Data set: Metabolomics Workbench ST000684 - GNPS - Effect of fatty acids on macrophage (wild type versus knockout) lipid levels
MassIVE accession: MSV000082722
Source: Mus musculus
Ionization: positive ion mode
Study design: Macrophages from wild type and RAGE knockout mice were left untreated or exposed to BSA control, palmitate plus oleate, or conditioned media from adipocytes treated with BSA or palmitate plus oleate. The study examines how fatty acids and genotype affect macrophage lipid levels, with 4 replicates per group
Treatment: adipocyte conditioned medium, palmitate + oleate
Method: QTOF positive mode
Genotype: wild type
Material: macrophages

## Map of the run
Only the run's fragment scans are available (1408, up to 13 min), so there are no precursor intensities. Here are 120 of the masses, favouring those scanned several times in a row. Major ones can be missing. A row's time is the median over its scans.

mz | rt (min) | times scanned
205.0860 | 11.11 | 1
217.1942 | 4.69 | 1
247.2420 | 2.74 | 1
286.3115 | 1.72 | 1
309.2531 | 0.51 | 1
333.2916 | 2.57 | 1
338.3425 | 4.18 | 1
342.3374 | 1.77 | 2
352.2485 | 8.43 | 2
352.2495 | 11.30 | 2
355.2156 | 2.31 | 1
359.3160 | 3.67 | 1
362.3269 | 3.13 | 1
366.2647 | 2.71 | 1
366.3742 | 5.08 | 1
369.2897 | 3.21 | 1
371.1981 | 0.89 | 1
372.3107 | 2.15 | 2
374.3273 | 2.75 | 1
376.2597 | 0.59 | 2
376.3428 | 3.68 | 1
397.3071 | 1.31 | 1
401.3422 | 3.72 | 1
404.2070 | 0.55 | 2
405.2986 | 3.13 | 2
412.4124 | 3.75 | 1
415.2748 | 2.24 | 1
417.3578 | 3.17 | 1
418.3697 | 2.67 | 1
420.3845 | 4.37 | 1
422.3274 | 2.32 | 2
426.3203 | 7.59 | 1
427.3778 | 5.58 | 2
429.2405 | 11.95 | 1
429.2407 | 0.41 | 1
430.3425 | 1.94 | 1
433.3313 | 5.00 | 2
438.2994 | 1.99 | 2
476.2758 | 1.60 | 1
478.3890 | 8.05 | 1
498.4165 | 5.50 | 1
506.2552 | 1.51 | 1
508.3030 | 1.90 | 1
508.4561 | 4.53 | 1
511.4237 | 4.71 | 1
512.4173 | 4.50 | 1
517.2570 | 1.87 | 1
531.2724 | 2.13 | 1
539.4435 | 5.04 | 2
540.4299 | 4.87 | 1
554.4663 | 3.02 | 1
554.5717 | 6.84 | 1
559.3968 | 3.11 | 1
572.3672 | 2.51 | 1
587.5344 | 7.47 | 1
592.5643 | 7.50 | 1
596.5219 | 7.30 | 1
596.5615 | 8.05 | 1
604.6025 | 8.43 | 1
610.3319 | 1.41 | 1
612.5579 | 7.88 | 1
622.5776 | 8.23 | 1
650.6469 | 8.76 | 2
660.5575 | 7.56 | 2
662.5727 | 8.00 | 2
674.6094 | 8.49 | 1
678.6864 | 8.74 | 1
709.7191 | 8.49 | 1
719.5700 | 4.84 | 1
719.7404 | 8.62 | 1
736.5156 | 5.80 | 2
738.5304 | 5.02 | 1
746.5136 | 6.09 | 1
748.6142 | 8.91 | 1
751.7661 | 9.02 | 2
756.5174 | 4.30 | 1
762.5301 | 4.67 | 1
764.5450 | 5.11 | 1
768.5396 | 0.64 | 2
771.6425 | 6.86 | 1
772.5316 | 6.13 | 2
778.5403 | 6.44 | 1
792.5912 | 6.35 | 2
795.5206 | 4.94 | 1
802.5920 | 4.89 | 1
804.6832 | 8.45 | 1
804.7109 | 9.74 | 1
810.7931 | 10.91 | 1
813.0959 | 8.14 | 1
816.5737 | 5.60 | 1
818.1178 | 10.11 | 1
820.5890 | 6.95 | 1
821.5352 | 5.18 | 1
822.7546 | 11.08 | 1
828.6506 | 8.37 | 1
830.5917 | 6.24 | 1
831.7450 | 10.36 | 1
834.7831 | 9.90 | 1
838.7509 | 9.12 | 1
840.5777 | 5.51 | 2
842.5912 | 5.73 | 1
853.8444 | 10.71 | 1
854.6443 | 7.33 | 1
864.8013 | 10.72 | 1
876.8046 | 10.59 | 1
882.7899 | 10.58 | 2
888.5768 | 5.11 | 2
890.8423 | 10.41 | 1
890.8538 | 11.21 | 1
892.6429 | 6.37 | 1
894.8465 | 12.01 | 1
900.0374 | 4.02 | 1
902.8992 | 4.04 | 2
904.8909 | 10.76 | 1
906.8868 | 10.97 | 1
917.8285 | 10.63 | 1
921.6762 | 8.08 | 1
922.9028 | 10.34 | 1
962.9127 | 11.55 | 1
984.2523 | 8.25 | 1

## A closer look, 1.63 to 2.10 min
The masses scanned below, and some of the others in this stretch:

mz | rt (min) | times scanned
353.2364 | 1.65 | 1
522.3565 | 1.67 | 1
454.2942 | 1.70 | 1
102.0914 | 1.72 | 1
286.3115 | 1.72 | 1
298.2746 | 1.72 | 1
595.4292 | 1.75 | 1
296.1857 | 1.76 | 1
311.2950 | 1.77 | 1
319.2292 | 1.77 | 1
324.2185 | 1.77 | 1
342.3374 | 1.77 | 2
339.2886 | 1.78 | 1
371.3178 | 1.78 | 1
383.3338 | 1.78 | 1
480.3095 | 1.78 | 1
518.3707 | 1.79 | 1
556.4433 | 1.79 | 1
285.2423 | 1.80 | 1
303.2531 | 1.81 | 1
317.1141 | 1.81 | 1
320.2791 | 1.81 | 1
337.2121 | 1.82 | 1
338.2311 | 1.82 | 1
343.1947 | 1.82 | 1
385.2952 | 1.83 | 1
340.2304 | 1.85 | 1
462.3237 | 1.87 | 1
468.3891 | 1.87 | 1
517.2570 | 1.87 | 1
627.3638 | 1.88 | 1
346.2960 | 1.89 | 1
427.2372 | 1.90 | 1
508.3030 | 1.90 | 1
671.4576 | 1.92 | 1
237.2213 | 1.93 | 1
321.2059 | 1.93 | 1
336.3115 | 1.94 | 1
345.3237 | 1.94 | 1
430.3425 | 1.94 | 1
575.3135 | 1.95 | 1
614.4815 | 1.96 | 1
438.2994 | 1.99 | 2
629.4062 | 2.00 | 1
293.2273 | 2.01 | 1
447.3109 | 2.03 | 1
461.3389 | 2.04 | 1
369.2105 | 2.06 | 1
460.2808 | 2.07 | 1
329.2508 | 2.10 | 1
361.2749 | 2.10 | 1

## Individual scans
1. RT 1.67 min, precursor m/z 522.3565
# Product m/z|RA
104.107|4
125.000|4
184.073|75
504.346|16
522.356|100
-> lysophosphatidylcholine; LPC 18:1; C26H52NO7P; [M+H]+.
Peak assignments: m/z 522.356 C26H53NO7P+ precursor; m/z 504.346 C26H51NO6P+ (H2O lost); m/z 184.073 C5H15NO4P+; m/z 125.000 C2H6O4P+; m/z 104.107 C5H14NO+

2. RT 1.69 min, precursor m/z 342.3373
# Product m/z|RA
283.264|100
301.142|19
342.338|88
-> Tentatively hexadecanoylcholine, CCCCCCCCCCCCCCCC(=O)OCC[N+](C)(C)C or a related isomer (C21H44NO2, [M]+). Confidence 0.53. Class: Organonitrogen compounds.
Peak assignments: m/z 342.338 C21H44NO2+ precursor; m/z 283.264 C18H35O2+ (C3H9N lost)

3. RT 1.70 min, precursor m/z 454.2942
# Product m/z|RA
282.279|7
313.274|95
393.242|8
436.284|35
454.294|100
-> Level 3: LPE 16:0 | C21H44NO7P | [M+H]+.
Peak assignments: m/z 454.294 C21H45NO7P+ precursor; m/z 436.284 C21H43NO6P+ (H2O lost); m/z 393.242 C19H38O6P+ (C2H7NO lost); m/z 313.274 C19H37O3+; m/z 282.279 C18H36NO+

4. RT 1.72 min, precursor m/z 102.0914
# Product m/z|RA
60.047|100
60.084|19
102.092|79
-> Best ion formula, uncertain: C5H12NO+.

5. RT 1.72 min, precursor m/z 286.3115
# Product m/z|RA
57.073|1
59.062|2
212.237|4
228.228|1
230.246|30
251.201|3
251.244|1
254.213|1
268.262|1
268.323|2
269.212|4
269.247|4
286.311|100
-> Best ion formula, uncertain: C18H40NO+. This scan alone may not settle the call.

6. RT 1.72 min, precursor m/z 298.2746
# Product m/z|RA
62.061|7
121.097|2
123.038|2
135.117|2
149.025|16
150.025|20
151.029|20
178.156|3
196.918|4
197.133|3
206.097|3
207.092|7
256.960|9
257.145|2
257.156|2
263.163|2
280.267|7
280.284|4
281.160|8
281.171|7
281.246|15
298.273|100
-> Composition C18H36NO2+; not identified further.

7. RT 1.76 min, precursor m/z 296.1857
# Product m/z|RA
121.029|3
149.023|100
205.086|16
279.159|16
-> [M+NH4]+ of C16H22O4; probably Dibutyl phthalate, CCCCOC(=O)c1ccccc1C(=O)OCCCC or a near isomer. Confidence 0.90. Class: Benzene and substituted derivatives.
Chance of each structure for C16H22O4 [M+NH4]+: Dibutyl phthalate, CCCCOC(=O)c1ccccc1C(=O)OCCCC 0.45; Diisobutyl phthalate, CC(C)COC(=O)c1ccccc1C(=O)OCC(C)C 0.03; other 0.52
Peak assignments: m/z 279.159 C16H23O4+ (NH3 lost); m/z 149.023 C8H5O3+

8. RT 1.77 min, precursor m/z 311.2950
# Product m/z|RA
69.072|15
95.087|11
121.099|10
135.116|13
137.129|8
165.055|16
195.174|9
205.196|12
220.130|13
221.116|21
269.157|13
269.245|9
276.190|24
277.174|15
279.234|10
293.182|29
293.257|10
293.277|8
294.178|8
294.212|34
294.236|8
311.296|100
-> Best ion formula, uncertain: C20H39O2+.

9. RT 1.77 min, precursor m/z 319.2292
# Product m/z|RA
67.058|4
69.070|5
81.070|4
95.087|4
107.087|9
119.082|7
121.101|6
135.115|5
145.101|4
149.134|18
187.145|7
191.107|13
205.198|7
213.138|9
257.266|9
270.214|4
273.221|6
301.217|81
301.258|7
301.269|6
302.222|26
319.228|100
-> Composition C20H31O3+; not identified further. This scan alone may not settle the call. Confidence 0.94.
Peak assignments: m/z 319.228 C20H31O3+ precursor; m/z 301.217 C20H29O2+ (H2O lost); m/z 273.221 C19H29O+ (CH2O2 lost); m/z 191.107 C12H15O2+; m/z 145.101 C11H13+; m/z 121.101 C9H13+; m/z 81.070 C6H9+; m/z 69.070 C5H9+

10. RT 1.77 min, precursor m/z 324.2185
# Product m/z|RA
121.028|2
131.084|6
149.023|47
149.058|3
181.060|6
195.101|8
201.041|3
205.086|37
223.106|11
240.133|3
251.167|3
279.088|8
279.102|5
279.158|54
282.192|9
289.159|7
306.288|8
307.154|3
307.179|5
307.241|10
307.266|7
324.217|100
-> Best ion formula, uncertain: C18H30NO4+. This scan alone may not settle the call.

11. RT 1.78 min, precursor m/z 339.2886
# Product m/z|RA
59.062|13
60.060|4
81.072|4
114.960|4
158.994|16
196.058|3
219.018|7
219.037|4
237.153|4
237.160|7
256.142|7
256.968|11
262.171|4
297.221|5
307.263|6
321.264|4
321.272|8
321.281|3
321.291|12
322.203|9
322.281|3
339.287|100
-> Losses from the precursor: CH4O to 307.263.

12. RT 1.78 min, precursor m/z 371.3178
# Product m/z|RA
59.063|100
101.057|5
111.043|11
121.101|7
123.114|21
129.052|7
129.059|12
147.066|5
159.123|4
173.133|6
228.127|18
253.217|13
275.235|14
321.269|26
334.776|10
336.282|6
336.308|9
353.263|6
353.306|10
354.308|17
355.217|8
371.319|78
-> Losses from the precursor: H2O to 353.306. By mass alone: 121.101 C9H13+.

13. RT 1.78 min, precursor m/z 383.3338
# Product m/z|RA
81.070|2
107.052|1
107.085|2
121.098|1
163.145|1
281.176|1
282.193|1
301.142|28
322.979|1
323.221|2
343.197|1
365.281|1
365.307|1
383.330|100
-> By mass alone: 107.085 C8H11+, 81.070 C6H9+.

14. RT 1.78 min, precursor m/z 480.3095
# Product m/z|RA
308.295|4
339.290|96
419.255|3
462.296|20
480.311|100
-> lysophosphatidylethanolamine; LPE 18:1; C23H46NO7P; [M+H]+.
Peak assignments: m/z 480.311 C23H47NO7P+ precursor; m/z 462.296 C23H45NO6P+ (H2O lost); m/z 339.290 C21H39O3+; m/z 308.295 C20H38NO+

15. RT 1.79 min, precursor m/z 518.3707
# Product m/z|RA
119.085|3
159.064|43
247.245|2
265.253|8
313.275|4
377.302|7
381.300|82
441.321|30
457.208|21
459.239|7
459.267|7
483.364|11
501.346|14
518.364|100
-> No annotation.

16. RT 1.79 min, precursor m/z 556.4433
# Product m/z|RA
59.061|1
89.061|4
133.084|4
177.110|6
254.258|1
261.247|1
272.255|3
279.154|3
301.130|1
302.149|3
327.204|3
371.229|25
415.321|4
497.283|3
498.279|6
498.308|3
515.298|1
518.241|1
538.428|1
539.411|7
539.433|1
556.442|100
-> Best ion formula, uncertain: C28H62NO9+. This scan alone may not settle the call.

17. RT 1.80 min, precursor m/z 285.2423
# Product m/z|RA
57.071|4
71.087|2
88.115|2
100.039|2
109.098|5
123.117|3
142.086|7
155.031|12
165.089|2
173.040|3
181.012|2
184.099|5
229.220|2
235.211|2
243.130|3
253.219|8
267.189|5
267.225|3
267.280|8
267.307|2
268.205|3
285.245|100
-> By mass alone: 123.117 C9H15+.

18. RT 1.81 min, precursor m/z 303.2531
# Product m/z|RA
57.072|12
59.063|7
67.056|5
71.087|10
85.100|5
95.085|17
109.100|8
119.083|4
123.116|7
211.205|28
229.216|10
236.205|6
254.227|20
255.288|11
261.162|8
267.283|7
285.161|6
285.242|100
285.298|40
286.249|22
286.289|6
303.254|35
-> A weak lead: MG 14:0, C17H34O4, [M+H]+. Confidence 0.61.
Peak assignments: m/z 303.254 C17H35O4+ precursor; m/z 285.242 C17H33O3+ (H2O lost); m/z 229.216 C14H29O2+ (C3H6O2 lost); m/z 211.205 C14H27O+ (C3H8O3 lost); m/z 123.116 C9H15+; m/z 95.085 C7H11+; m/z 85.100 C6H13+

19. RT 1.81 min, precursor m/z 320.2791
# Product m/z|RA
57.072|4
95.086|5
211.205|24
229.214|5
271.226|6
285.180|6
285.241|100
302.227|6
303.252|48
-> Elutes with scan 18, and the two masses fit one molecule, C17H34O4, as [M+H]+ there and [M+NH4]+ here. Probably MG 14:0, C17H34O4, as [M+NH4]+. Confidence 0.76.
Peak assignments: m/z 303.252 C17H35O4+ (NH3 lost); m/z 285.241 C17H33O3+ (H2O + NH3 lost); m/z 271.226 C16H31O3+; m/z 211.205 C14H27O+; m/z 95.086 C7H11+

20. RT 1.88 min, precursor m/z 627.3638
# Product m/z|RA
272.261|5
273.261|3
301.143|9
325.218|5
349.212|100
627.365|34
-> Best ion formula, uncertain: C31H57NaO9P+. This ion alone may not settle the call. Confidence 0.52.
Peak assignments: m/z 627.365 C31H57NaO9P+ precursor; m/z 325.218 C22H29O2+; m/z 301.143 C18H21O4+

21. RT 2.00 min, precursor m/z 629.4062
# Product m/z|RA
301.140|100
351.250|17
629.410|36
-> Tentative formulas, best first: C35H58NaO8+, score 0.08.

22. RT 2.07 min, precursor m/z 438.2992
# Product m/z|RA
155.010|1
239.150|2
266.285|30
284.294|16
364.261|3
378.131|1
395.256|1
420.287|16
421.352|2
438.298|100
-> C21H44NO6P, seen as [M+H]+: LPE O-16:1.
Peak assignments: m/z 438.298 C21H45NO6P+ precursor; m/z 420.287 C21H43NO5P+ (H2O lost); m/z 364.261 C18H39NO4P+ (C3H6O2 lost); m/z 284.294 C18H38NO+; m/z 266.285 C18H36N+; m/z 155.010 C3H8O5P+

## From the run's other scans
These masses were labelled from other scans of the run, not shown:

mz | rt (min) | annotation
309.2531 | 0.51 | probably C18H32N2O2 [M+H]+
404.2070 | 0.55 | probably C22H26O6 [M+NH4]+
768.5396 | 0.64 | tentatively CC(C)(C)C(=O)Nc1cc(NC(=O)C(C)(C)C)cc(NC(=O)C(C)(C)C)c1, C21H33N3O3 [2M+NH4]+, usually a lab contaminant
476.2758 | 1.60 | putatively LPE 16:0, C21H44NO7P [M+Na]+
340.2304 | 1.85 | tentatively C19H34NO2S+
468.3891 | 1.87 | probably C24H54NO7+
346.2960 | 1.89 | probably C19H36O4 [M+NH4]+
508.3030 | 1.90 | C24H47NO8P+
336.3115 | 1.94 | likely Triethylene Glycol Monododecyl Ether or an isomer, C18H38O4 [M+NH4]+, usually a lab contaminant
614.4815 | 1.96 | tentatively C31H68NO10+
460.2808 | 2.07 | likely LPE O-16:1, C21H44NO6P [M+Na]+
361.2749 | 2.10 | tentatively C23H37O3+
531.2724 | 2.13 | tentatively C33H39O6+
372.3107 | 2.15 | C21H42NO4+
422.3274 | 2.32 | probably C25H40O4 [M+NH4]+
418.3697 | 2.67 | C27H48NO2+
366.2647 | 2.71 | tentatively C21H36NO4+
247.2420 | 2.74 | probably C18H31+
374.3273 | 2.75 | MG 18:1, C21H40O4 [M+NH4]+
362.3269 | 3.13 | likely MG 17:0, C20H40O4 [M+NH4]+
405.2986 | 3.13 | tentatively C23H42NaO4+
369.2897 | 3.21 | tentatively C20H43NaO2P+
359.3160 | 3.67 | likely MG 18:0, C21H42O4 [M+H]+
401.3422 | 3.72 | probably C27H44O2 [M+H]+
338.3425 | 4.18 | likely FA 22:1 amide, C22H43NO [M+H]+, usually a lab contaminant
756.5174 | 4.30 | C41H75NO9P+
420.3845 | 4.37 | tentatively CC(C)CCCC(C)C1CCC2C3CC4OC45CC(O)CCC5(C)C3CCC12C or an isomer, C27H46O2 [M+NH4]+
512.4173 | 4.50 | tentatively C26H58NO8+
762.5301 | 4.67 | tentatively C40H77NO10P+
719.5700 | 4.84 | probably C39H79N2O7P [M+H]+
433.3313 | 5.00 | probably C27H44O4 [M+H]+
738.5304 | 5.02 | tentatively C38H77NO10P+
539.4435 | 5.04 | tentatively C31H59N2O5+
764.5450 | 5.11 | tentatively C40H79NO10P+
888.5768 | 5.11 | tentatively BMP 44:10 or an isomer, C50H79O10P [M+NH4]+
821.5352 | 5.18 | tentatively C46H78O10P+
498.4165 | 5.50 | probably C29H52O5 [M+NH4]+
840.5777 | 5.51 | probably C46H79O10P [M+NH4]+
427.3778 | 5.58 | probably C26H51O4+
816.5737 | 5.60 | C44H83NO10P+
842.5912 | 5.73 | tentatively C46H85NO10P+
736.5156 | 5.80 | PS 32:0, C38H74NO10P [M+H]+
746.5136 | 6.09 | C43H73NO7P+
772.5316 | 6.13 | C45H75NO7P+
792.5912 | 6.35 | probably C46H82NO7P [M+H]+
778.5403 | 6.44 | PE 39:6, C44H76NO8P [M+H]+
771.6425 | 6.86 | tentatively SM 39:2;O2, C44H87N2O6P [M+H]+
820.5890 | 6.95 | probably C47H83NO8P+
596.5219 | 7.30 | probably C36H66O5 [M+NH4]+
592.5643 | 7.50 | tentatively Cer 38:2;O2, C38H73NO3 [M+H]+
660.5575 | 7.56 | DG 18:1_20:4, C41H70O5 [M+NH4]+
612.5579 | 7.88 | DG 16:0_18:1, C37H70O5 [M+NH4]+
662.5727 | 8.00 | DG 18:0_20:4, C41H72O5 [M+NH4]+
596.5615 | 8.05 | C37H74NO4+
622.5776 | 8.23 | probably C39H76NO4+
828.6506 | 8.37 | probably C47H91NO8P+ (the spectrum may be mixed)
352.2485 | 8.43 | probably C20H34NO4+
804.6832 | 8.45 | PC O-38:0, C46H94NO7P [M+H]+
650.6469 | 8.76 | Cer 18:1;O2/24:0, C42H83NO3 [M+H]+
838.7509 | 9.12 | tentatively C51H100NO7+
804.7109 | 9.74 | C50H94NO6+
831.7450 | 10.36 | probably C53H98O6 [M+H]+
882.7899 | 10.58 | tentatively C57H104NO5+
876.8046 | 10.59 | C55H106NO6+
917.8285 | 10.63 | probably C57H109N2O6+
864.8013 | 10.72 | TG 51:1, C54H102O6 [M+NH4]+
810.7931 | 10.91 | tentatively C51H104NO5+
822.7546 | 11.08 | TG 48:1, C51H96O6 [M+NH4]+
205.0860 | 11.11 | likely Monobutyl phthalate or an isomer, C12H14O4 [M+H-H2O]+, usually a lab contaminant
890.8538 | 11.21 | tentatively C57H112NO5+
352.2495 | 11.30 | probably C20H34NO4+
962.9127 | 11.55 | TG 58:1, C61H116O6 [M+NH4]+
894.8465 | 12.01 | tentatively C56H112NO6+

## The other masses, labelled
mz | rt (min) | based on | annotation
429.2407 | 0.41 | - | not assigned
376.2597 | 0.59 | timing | probably [M+H]+ of the molecule that gives 768.5396 (C21H33N3O3), usually a lab contaminant
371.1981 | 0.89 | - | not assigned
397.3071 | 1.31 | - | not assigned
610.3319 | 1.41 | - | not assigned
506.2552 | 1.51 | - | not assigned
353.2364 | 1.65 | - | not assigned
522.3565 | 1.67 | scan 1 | LPC 18:1, C26H52NO7P [M+H]+
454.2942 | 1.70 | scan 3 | LPE 16:0, C21H44NO7P [M+H]+
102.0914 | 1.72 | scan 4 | tentatively C5H12NO+
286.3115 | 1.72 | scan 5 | tentatively C18H40NO+
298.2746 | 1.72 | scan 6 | probably C18H36NO2+
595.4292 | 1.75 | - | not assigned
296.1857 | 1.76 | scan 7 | likely Dibutyl phthalate or an isomer, C16H22O4 [M+NH4]+, usually a lab contaminant
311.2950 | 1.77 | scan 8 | tentatively C20H39O2+
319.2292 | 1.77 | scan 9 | probably C20H31O3+
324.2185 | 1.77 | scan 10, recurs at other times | tentatively C18H30NO4+ (perhaps background, or a peak's tail)
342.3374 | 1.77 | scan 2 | tentatively hexadecanoylcholine or an isomer, C21H44NO2 [M]+
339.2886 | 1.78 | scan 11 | not assigned
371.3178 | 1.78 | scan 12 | not assigned
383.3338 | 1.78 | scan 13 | not assigned
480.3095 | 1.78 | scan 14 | LPE 18:1, C23H46NO7P [M+H]+
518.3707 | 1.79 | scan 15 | not assigned
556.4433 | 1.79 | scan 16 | tentatively C28H62NO9+
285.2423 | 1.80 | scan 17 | not assigned
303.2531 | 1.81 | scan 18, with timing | probably [M+H]+ of the molecule that gives 320.2791 (likely MG 14:0)
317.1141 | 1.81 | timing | probably [M+K]+ of the molecule that gives 296.1857 (likely Dibutyl phthalate or an isomer), usually a lab contaminant
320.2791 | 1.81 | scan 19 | likely MG 14:0, C17H34O4 [M+NH4]+
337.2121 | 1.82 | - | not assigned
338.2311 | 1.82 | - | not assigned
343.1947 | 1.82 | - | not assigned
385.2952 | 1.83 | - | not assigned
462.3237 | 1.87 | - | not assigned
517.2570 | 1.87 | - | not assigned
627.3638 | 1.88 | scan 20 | tentatively C31H57NaO9P+
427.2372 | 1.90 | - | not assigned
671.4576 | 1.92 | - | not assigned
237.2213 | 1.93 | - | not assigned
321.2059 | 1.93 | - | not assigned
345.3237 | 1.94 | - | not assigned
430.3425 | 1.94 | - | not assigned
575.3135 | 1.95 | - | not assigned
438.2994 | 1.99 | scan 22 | putatively LPE O-16:1, C21H44NO6P [M+H]+
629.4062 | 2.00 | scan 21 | not assigned
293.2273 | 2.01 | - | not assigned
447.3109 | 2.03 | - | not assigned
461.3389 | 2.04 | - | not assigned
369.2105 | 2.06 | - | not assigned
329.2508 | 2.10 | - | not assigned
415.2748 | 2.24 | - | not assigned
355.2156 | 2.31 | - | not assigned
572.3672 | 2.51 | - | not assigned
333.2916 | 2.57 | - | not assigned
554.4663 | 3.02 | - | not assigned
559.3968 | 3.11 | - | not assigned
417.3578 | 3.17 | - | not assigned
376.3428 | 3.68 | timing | probably [M+NH4]+ of the molecule that gives 359.3160 (likely MG 18:0)
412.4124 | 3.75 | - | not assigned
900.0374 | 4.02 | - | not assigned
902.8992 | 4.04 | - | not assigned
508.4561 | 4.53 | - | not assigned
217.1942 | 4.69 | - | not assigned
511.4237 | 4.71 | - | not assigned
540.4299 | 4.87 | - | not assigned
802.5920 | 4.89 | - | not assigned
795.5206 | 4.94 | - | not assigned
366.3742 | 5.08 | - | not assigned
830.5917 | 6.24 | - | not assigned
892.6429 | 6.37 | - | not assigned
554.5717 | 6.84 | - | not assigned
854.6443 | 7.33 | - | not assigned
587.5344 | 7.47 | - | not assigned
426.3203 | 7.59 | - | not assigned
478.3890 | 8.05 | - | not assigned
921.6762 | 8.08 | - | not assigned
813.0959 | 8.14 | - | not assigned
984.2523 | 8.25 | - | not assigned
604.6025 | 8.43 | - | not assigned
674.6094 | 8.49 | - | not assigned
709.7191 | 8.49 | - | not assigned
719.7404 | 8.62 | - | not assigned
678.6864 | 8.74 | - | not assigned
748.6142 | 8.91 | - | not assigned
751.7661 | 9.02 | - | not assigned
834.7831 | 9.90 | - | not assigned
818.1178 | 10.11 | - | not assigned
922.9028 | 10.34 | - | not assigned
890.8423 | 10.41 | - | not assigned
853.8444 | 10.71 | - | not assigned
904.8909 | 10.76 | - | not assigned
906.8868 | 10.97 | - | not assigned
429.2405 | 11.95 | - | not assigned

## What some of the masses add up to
- At 0.64 min, 2 masses probably come from one molecule, tentatively CC(C)(C)C(=O)Nc1cc(NC(=O)C(C)(C)C)cc(NC(=O)C(C)(C)C)c1 (C21H33N3O3), usually a lab contaminant: 768.5396 [2M+NH4]+ and 376.2597 [M+H]+.
- At 1.76 min, 2 masses probably come from one molecule, likely Dibutyl phthalate or an isomer (C16H22O4), usually a lab contaminant: 296.1857 [M+NH4]+ and 317.1141 [M+K]+.
- At 1.81 min, 2 masses probably come from one molecule, likely MG 14:0 (C17H34O4): 320.2791 [M+NH4]+ and 303.2531 [M+H]+.
- At 3.67 min, 2 masses probably come from one molecule, likely MG 18:0 (C21H42O4): 359.3160 [M+H]+ and 376.3428 [M+NH4]+.